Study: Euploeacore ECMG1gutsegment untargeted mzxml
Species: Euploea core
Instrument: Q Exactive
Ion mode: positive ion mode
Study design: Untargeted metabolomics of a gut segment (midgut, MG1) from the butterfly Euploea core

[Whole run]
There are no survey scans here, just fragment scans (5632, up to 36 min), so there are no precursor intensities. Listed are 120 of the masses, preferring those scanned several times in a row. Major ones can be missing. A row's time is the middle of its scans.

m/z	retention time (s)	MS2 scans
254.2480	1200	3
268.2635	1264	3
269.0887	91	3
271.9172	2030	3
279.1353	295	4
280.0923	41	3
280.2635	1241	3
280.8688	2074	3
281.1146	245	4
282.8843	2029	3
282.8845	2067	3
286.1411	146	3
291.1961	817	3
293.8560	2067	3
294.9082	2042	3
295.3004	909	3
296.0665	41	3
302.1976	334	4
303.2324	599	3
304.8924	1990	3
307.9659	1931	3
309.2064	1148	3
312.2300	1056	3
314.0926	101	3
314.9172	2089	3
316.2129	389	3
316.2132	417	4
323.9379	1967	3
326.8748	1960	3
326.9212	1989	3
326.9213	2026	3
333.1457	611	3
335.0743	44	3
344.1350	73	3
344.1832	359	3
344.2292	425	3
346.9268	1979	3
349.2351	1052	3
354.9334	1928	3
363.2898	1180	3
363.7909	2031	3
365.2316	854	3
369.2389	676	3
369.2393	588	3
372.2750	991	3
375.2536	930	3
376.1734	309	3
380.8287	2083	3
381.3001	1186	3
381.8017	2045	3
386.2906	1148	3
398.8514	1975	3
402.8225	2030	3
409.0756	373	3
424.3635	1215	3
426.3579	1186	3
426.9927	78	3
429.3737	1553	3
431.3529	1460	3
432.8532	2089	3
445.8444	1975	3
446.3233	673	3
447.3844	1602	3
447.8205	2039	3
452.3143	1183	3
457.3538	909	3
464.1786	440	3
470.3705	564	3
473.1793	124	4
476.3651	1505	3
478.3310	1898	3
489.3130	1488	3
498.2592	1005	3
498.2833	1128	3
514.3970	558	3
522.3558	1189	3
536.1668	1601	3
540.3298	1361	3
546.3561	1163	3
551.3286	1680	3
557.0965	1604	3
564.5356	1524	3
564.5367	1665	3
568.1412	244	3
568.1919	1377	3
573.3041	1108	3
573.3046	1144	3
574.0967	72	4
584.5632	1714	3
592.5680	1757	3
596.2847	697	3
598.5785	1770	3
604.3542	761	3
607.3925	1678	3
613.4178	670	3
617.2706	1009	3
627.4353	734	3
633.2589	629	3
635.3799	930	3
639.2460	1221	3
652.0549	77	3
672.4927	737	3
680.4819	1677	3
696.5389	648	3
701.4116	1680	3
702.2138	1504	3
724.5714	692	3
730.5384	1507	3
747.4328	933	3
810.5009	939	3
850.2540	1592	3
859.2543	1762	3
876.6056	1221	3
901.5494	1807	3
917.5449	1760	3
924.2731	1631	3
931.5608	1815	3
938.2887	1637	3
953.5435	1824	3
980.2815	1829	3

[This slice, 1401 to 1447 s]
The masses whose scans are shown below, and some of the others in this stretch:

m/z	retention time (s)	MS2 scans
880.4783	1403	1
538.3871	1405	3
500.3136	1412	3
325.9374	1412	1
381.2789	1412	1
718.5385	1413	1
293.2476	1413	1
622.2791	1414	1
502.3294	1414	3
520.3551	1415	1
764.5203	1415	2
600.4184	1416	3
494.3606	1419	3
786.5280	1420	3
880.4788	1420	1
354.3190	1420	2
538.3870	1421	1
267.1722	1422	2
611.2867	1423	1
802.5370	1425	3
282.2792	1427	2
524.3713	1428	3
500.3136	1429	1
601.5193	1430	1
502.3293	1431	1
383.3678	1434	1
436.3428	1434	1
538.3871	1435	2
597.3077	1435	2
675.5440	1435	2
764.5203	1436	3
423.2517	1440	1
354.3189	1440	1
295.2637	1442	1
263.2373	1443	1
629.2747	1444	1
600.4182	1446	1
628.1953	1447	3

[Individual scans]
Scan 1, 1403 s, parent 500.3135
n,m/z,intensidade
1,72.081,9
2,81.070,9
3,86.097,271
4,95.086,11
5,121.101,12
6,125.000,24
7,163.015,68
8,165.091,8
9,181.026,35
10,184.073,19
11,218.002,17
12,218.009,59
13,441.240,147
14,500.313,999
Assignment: A weak lead: LPC 18:3, C26H48NO7P, [M+H-H2O]+.
Fragment ions: 86.097 = C5H12N+ | 121.101 = C9H13+ | 125.000 = C2H6O4P+ | 163.015 = C5H8O4P+ | 181.026 = C5H10O5P+ | 184.073 = C5H15NO4P+ | 441.240 = C23H38O6P+ (loss of C3H9N) | 500.313 = C26H47NO6P+ precursor

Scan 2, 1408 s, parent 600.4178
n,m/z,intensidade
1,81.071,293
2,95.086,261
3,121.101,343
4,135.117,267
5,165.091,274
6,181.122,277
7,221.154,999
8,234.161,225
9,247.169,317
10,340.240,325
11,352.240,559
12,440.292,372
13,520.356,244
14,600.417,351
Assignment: Small ions: 135.117 C10H15+, 121.101 C9H13+, 95.086 C7H11+, 81.071 C6H9+. Tentative formulas, best first: C36H59NO4P+, score 0.23. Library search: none.

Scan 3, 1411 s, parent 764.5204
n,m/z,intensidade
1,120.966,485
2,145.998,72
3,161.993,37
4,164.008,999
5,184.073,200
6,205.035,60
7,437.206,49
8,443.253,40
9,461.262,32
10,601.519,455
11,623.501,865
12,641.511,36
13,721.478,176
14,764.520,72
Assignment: Ion formula C41H76NNaO8P+; adduct and structure open.
Fragment ions: 145.998 = C2H6NNaO3P+ | 164.008 = C2H8NNaO4P+ | 437.206 = C21H35NaO6P+ | 443.253 = C21H41NaO6P+ | 623.501 = C39H68NaO4+ | 721.478 = C39H71NaO8P+ (loss of C2H5N) | 764.520 = C41H76NNaO8P+ precursor

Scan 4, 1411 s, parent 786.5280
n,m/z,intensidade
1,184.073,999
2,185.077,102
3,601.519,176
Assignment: Ion C42H77NO10P+, likely [M+H]+ of C42H76NO10P; structure open.
Fragment ions: 184.073 = C5H15NO4P+ | 601.519 = C39H69O4+

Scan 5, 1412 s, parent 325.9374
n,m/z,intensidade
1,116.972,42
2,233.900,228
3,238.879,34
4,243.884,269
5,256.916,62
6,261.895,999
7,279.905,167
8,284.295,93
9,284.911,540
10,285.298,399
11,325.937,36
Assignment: Reads as inorganic or metal-containing ion.

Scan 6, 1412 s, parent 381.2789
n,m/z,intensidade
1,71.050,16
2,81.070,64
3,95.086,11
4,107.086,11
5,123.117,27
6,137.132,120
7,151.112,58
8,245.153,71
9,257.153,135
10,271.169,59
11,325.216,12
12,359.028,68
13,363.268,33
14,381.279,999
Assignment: Ion formula probably C26H37O2+.
Fragment ions: 71.050 = C4H7O+ | 81.070 = C6H9+ | 95.086 = C7H11+ | 107.086 = C8H11+ | 123.117 = C9H15+ | 137.132 = C10H17+ | 151.112 = C10H15O+ | 245.153 = C16H21O2+ | 257.153 = C17H21O2+ | 271.169 = C18H23O2+ | 325.216 = C22H29O2+ (loss of C4H8) | 363.268 = C26H35O+ (loss of H2O) | 381.279 = C26H37O2+ precursor

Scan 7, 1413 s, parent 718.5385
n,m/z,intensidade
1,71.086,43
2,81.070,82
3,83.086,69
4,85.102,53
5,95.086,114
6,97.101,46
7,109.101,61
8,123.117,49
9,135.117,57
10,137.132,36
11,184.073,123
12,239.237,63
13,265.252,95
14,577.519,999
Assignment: Ion formula C39H77NO8P+; adduct and structure open. Likely class: Glycerophospholipids.
Fragment ions: 71.086 = C5H11+ | 81.070 = C6H9+ | 83.086 = C6H11+ | 85.102 = C6H13+ | 95.086 = C7H11+ | 97.101 = C7H13+ | 109.101 = C8H13+ | 123.117 = C9H15+ | 135.117 = C10H15+ | 184.073 = C5H15NO4P+ | 239.237 = C16H31O+ | 265.252 = C18H33O+ | 577.519 = C37H69O4+

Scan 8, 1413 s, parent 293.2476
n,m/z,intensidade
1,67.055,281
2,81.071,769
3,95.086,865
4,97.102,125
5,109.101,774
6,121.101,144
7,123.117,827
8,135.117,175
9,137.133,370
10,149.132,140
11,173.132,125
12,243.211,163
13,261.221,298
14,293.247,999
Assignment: Ion C19H33O2+, likely [M+H]+ of C19H32O2; structure open.
Fragment ions: 67.055 = C5H7+ | 81.071 = C6H9+ | 95.086 = C7H11+ | 97.102 = C7H13+ | 109.101 = C8H13+ | 121.101 = C9H13+ | 123.117 = C9H15+ | 135.117 = C10H15+ | 137.133 = C10H17+ | 149.132 = C11H17+ | 243.211 = C18H27+ | 261.221 = C18H29O+ (loss of CH4O) | 293.247 = C19H33O2+ precursor

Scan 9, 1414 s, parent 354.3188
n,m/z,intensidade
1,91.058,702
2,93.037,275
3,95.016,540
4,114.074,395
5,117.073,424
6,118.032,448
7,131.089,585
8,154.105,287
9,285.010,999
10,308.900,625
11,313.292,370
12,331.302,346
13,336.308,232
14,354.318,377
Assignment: Neutral losses: H2O to 336.308. Formula: undetermined. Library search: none.

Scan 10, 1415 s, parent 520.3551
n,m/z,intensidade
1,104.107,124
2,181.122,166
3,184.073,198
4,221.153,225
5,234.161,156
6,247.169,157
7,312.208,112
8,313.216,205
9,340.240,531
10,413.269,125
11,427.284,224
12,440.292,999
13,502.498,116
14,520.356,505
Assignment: Tentative formulas, best first: C30H51NO4P+, score 0.75. The first would be C30H50NO4P as [M+H]+. If C30H51NO4P+: fragment formulas: 440.292 C24H43NO4P+, 184.073 C5H15NO4P+, 104.107 C5H14NO+. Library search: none.

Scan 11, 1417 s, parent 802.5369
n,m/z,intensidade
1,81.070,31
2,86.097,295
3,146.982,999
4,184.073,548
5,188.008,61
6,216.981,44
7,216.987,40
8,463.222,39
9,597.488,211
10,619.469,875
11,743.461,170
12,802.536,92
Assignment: Ion C44H78NNaO8P+, likely [M+Na]+ of C44H78NO8P; structure open.
Fragment ions: 86.097 = C5H12N+ | 146.982 = C2H5NaO4P+ | 188.008 = C4H8NNaO4P+ | 216.987 = C5H7NaO6P+ | 743.461 = C41H69NaO8P+ (loss of C3H9N) | 802.536 = C44H78NNaO8P+ precursor

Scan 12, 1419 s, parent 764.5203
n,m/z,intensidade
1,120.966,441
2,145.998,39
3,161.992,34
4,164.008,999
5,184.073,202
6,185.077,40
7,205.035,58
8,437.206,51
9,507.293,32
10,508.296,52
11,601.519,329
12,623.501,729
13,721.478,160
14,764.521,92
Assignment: Ion formula C41H76NNaO8P+; adduct and structure open.
Fragment ions: 164.008 = C2H8NNaO4P+ | 437.206 = C21H35NaO6P+ | 623.501 = C39H68NaO4+ | 721.478 = C39H71NaO8P+ (loss of C2H5N) | 764.521 = C41H76NNaO8P+ precursor

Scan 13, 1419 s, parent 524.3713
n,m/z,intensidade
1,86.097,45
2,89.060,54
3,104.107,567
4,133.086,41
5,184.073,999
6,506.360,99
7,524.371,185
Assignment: Level 3: LPC 18:0 | C26H54NO7P | [M+H]+.
Fragment ions: 86.097 = C5H12N+ | 104.107 = C5H14NO+ | 184.073 = C5H15NO4P+ | 506.360 = C26H53NO6P+ (loss of H2O) | 524.371 = C26H55NO7P+ precursor

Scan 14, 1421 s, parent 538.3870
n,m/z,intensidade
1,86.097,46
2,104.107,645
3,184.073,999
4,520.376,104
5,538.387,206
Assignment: Level 3: LPC 19:0 | C27H56NO7P | [M+H]+.
Fragment ions: 86.097 = C5H12N+ | 104.107 = C5H14NO+ | 184.073 = C5H15NO4P+ | 520.376 = C27H55NO6P+ (loss of H2O) | 538.387 = C27H57NO7P+ precursor

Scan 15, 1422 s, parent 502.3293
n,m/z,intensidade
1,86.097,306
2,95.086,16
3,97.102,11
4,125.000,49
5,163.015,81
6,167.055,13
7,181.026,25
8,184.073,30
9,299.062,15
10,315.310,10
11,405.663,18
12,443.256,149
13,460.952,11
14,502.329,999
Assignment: Ion formula probably C26H49NO6P+.
Fragment ions: 86.097 = C5H12N+ | 95.086 = C7H11+ | 125.000 = C2H6O4P+ | 163.015 = C5H8O4P+ | 181.026 = C5H10O5P+ | 184.073 = C5H15NO4P+ | 443.256 = C23H40O6P+ (loss of C3H9N) | 502.329 = C26H49NO6P+ precursor

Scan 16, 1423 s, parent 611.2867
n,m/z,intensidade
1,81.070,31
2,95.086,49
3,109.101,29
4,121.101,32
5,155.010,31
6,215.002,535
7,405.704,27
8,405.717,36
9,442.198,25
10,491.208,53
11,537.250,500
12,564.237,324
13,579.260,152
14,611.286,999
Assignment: Ion formula probably C35H39N4O6+.

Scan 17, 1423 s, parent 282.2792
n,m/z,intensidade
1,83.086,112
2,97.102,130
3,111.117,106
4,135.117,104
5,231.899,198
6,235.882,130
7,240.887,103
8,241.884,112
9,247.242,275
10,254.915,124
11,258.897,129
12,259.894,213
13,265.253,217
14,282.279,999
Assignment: A weak lead: FA 18:1 amide, C18H35NO, [M+H]+.
Fragment ions: 83.086 = C6H11+ | 97.102 = C7H13+ | 111.117 = C8H15+ | 135.117 = C10H15+ | 247.242 = C18H31+ (loss of H2O + NH3) | 265.253 = C18H33O+ (loss of NH3) | 282.279 = C18H36NO+ precursor

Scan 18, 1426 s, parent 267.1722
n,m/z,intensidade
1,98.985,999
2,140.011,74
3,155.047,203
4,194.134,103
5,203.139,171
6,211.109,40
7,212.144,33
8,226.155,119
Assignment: Tentatively Tributyl phosphate, CCCCOP(=O)(OCCCC)OCCCC or a related isomer (C12H27O4P, [M+H]+).
Fragment ions: 98.985 = H4O4P+ | 155.047 = C4H12O4P+
Candidates for C12H27O4P [M+H]+, with the chance of each: Tributyl phosphate, CCCCOP(=O)(OCCCC)OCCCC 0.29 | Triisobutyl phosphate, CC(C)COP(=O)(OCC(C)C)OCC(C)C 0.09 | something else 0.62

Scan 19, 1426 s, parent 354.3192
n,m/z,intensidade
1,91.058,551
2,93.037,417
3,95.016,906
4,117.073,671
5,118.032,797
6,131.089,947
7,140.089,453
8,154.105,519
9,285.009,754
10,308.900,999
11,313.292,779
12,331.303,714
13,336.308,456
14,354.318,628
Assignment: Neutral losses: H2O to 336.308. Formula: undetermined. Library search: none.

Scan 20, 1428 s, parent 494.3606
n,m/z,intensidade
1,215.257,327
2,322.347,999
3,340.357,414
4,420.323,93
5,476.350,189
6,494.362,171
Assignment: Probably LPE O-20:1, C25H52NO6P, as [M+H]+.
Fragment ions: 322.347 = C22H44N+ | 340.357 = C22H46NO+ | 420.323 = C22H47NO4P+ (loss of C3H6O2) | 476.350 = C25H51NO5P+ (loss of H2O) | 494.362 = C25H53NO6P+ precursor

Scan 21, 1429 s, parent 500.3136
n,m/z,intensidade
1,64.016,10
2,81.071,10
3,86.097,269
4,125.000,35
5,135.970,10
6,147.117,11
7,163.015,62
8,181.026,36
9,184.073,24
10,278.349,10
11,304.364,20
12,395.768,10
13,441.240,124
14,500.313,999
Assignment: A weak lead: LPC 18:3, C26H48NO7P, [M+H-H2O]+.
Fragment ions: 86.097 = C5H12N+ | 125.000 = C2H6O4P+ | 147.117 = C11H15+ | 163.015 = C5H8O4P+ | 181.026 = C5H10O5P+ | 184.073 = C5H15NO4P+ | 441.240 = C23H38O6P+ (loss of C3H9N) | 500.313 = C26H47NO6P+ precursor

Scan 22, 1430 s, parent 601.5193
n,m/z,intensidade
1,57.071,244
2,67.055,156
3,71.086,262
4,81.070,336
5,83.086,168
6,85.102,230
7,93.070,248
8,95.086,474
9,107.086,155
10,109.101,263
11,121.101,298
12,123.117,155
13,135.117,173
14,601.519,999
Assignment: Ion formula C39H69O4+; adduct and structure open. Likely class: Glycerolipids.
Fragment ions: 57.071 = C4H9+ | 67.055 = C5H7+ | 71.086 = C5H11+ | 81.070 = C6H9+ | 83.086 = C6H11+ | 85.102 = C6H13+ | 93.070 = C7H9+ | 95.086 = C7H11+ | 107.086 = C8H11+ | 109.101 = C8H13+ | 121.101 = C9H13+ | 123.117 = C9H15+ | 135.117 = C10H15+ | 601.519 = C39H69O4+ precursor

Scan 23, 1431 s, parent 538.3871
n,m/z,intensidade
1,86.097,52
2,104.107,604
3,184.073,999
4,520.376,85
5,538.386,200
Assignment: lysophosphatidylcholine; LPC 19:0; C27H56NO7P; [M+H]+.
Fragment ions: 86.097 = C5H12N+ | 104.107 = C5H14NO+ | 184.073 = C5H15NO4P+ | 520.376 = C27H55NO6P+ (loss of H2O) | 538.386 = C27H57NO7P+ precursor

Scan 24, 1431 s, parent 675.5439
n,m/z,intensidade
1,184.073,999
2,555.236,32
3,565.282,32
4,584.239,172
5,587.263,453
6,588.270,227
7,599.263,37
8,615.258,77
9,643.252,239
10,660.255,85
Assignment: SM 32:1;O2, C37H75N2O6P, [M+H]+; sphingomyelin by its class-specific fragments.
Fragment ions: 184.073 = C5H15NO4P+

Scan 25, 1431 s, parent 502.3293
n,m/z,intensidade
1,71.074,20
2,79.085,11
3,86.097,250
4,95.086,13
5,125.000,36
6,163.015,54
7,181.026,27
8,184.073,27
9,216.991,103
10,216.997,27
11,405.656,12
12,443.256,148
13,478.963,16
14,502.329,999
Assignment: Ion formula probably C26H49NO6P+.
Fragment ions: 86.097 = C5H12N+ | 95.086 = C7H11+ | 125.000 = C2H6O4P+ | 163.015 = C5H8O4P+ | 181.026 = C5H10O5P+ | 184.073 = C5H15NO4P+ | 216.991 = C7H6O6P+ | 443.256 = C23H40O6P+ (loss of C3H9N) | 502.329 = C26H49NO6P+ precursor

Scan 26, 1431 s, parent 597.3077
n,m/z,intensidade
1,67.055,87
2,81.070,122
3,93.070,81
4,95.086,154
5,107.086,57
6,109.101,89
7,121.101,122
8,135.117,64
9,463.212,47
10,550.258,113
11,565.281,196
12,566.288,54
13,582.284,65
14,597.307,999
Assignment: Neutral losses: CH4O to 565.281. Small ions: 135.117 C10H15+, 121.101 C9H13+, 109.101 C8H13+, 107.086 C8H11+, 95.086 C7H11+, 93.070 C7H9+, 81.070 C6H9+, 67.055 C5H7+. Tentative formulas, best first: C34H45O9+, score 0.44. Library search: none.

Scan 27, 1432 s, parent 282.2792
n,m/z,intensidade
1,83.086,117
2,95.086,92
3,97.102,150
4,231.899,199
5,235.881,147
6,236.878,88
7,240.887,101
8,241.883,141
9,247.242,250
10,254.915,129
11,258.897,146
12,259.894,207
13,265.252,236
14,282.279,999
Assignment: Probably FA 18:1 amide, C18H35NO, as [M+H]+.
Fragment ions: 83.086 = C6H11+ | 95.086 = C7H11+ | 97.102 = C7H13+ | 247.242 = C18H31+ (loss of H2O + NH3) | 265.252 = C18H33O+ (loss of NH3) | 282.279 = C18H36NO+ precursor

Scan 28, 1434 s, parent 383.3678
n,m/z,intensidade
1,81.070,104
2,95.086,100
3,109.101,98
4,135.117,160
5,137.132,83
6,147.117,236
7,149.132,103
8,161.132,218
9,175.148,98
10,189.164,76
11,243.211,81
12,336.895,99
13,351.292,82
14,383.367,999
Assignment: Ion formula C28H47+; adduct and structure open.
Fragment ions: 81.070 = C6H9+ | 95.086 = C7H11+ | 109.101 = C8H13+ | 135.117 = C10H15+ | 137.132 = C10H17+ | 147.117 = C11H15+ | 149.132 = C11H17+ | 161.132 = C12H17+ | 175.148 = C13H19+ | 189.164 = C14H21+ | 243.211 = C18H27+ | 383.367 = C28H47+ precursor
Candidates, with the chance of each: Campesterol, CC(C)C(C)CCC(C)C1CCC2C3CC=C4CC(O)CCC4(C)C3CCC12C as [M+H-H2O]+ 0.26 | 6alpha-hydroxycampestanol, CC(C)C(C)CCC(C)C1CCC2C3CC(O)C4CC(O)CCC4(C)C3CCC12C as [M+H-2H2O]+ 0.04 | something else 0.70

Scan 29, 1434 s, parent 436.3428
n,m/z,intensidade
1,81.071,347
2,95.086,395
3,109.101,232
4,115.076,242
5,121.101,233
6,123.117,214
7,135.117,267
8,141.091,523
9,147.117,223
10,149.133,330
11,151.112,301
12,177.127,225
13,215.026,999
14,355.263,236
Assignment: Ion formula probably C26H46NO4+.
Fragment ions: 81.071 = C6H9+ | 95.086 = C7H11+ | 109.101 = C8H13+ | 115.076 = C6H11O2+ | 121.101 = C9H13+ | 123.117 = C9H15+ | 135.117 = C10H15+ | 141.091 = C8H13O2+ | 147.117 = C11H15+ | 149.133 = C11H17+ | 151.112 = C10H15O+ | 177.127 = C12H17O+ | 355.263 = C24H35O2+

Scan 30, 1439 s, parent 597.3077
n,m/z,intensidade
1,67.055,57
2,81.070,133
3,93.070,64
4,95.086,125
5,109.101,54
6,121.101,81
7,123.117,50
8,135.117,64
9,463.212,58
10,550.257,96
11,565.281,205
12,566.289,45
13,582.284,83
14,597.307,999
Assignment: Neutral losses: CH4O to 565.281. Small ions: 135.117 C10H15+, 123.117 C9H15+, 121.101 C9H13+, 109.101 C8H13+, 95.086 C7H11+, 93.070 C7H9+, 81.070 C6H9+, 67.055 C5H7+. Tentative formulas, best first: C34H45O9+, score 0.46. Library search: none.

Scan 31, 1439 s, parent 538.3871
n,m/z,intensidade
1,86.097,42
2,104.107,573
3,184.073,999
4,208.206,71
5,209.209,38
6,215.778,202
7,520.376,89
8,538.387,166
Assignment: Fragments are those of a lysophosphatidylcholine. Mass fits LPC 19:0, C27H56NO7P, as [M+H]+. The spectrum gives chain length, not branching or attachment site.
Fragment ions: 86.097 = C5H12N+ | 104.107 = C5H14NO+ | 184.073 = C5H15NO4P+ | 208.206 = C14H26N+ | 520.376 = C27H55NO6P+ (loss of H2O) | 538.387 = C27H57NO7P+ precursor

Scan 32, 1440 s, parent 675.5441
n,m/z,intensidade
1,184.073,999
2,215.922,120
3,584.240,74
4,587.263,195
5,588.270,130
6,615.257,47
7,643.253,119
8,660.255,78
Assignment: Fragments are those of a sphingomyelin. Mass fits SM 32:1;O2, C37H75N2O6P, as [M+H]+.
Fragment ions: 184.073 = C5H15NO4P+

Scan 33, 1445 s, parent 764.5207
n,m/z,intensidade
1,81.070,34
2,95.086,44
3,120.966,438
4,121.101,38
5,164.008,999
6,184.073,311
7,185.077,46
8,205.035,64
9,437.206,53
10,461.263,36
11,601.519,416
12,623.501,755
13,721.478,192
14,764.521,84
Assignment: Ion formula C41H76NNaO8P+; adduct and structure open.
Fragment ions: 95.086 = C7H11+ | 164.008 = C2H8NNaO4P+ | 437.206 = C21H35NaO6P+ | 623.501 = C39H68NaO4+ | 721.478 = C39H71NaO8P+ (loss of C2H5N) | 764.521 = C41H76NNaO8P+ precursor

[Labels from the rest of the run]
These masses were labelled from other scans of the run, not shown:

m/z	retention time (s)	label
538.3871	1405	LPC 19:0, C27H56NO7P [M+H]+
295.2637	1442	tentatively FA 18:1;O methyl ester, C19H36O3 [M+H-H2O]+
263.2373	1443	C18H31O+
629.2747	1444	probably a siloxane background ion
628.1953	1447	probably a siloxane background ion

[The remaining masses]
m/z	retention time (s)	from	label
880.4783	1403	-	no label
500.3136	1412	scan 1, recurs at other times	tentatively LPC 18:3, C26H48NO7P [M+H-H2O]+ (perhaps background, or a peak's tail)
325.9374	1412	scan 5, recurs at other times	probably an inorganic or metal-containing ion (perhaps background, or a peak's tail)
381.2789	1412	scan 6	tentatively C26H37O2+
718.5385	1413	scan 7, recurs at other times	C39H77NO8P+ (perhaps background, or a peak's tail)
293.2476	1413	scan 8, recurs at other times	probably C19H32O2 [M+H]+ (perhaps background, or a peak's tail)
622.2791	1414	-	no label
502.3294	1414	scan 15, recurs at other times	tentatively C26H49NO6P+ (perhaps background, or a peak's tail)
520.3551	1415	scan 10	no label
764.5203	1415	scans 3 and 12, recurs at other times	C41H76NNaO8P+ (perhaps background, or a peak's tail)
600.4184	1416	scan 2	no label
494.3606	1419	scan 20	likely LPE O-20:1, C25H52NO6P [M+H]+
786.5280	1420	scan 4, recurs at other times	probably C42H76NO10P [M+H]+ (perhaps background, or a peak's tail)
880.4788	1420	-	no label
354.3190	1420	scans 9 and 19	no label
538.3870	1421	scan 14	LPC 19:0, C27H56NO7P [M+H]+
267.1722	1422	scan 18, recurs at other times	tentatively Tributyl phosphate or an isomer, C12H27O4P [M+H]+, usually a lab contaminant (perhaps background, or a peak's tail)
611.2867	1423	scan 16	tentatively C35H39N4O6+
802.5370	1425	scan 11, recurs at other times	probably C44H78NO8P [M+Na]+ (perhaps background, or a peak's tail)
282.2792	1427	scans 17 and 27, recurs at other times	likely FA 18:1 amide, C18H35NO [M+H]+, usually a lab contaminant (perhaps background, or a peak's tail)
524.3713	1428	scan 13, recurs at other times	LPC 18:0, C26H54NO7P [M+H]+ (perhaps background, or a peak's tail)
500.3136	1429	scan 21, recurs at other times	tentatively LPC 18:3, C26H48NO7P [M+H-H2O]+ (perhaps background, or a peak's tail)
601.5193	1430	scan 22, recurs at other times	C39H69O4+ (perhaps background, or a peak's tail)
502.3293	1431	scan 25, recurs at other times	tentatively C26H49NO6P+ (perhaps background, or a peak's tail)
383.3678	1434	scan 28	C28H47+
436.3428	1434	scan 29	tentatively C26H46NO4+
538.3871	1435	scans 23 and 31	LPC 19:0, C27H56NO7P [M+H]+
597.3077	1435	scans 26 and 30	no label
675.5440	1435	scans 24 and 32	SM 32:1;O2, C37H75N2O6P [M+H]+
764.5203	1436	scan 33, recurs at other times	C41H76NNaO8P+ (perhaps background, or a peak's tail)
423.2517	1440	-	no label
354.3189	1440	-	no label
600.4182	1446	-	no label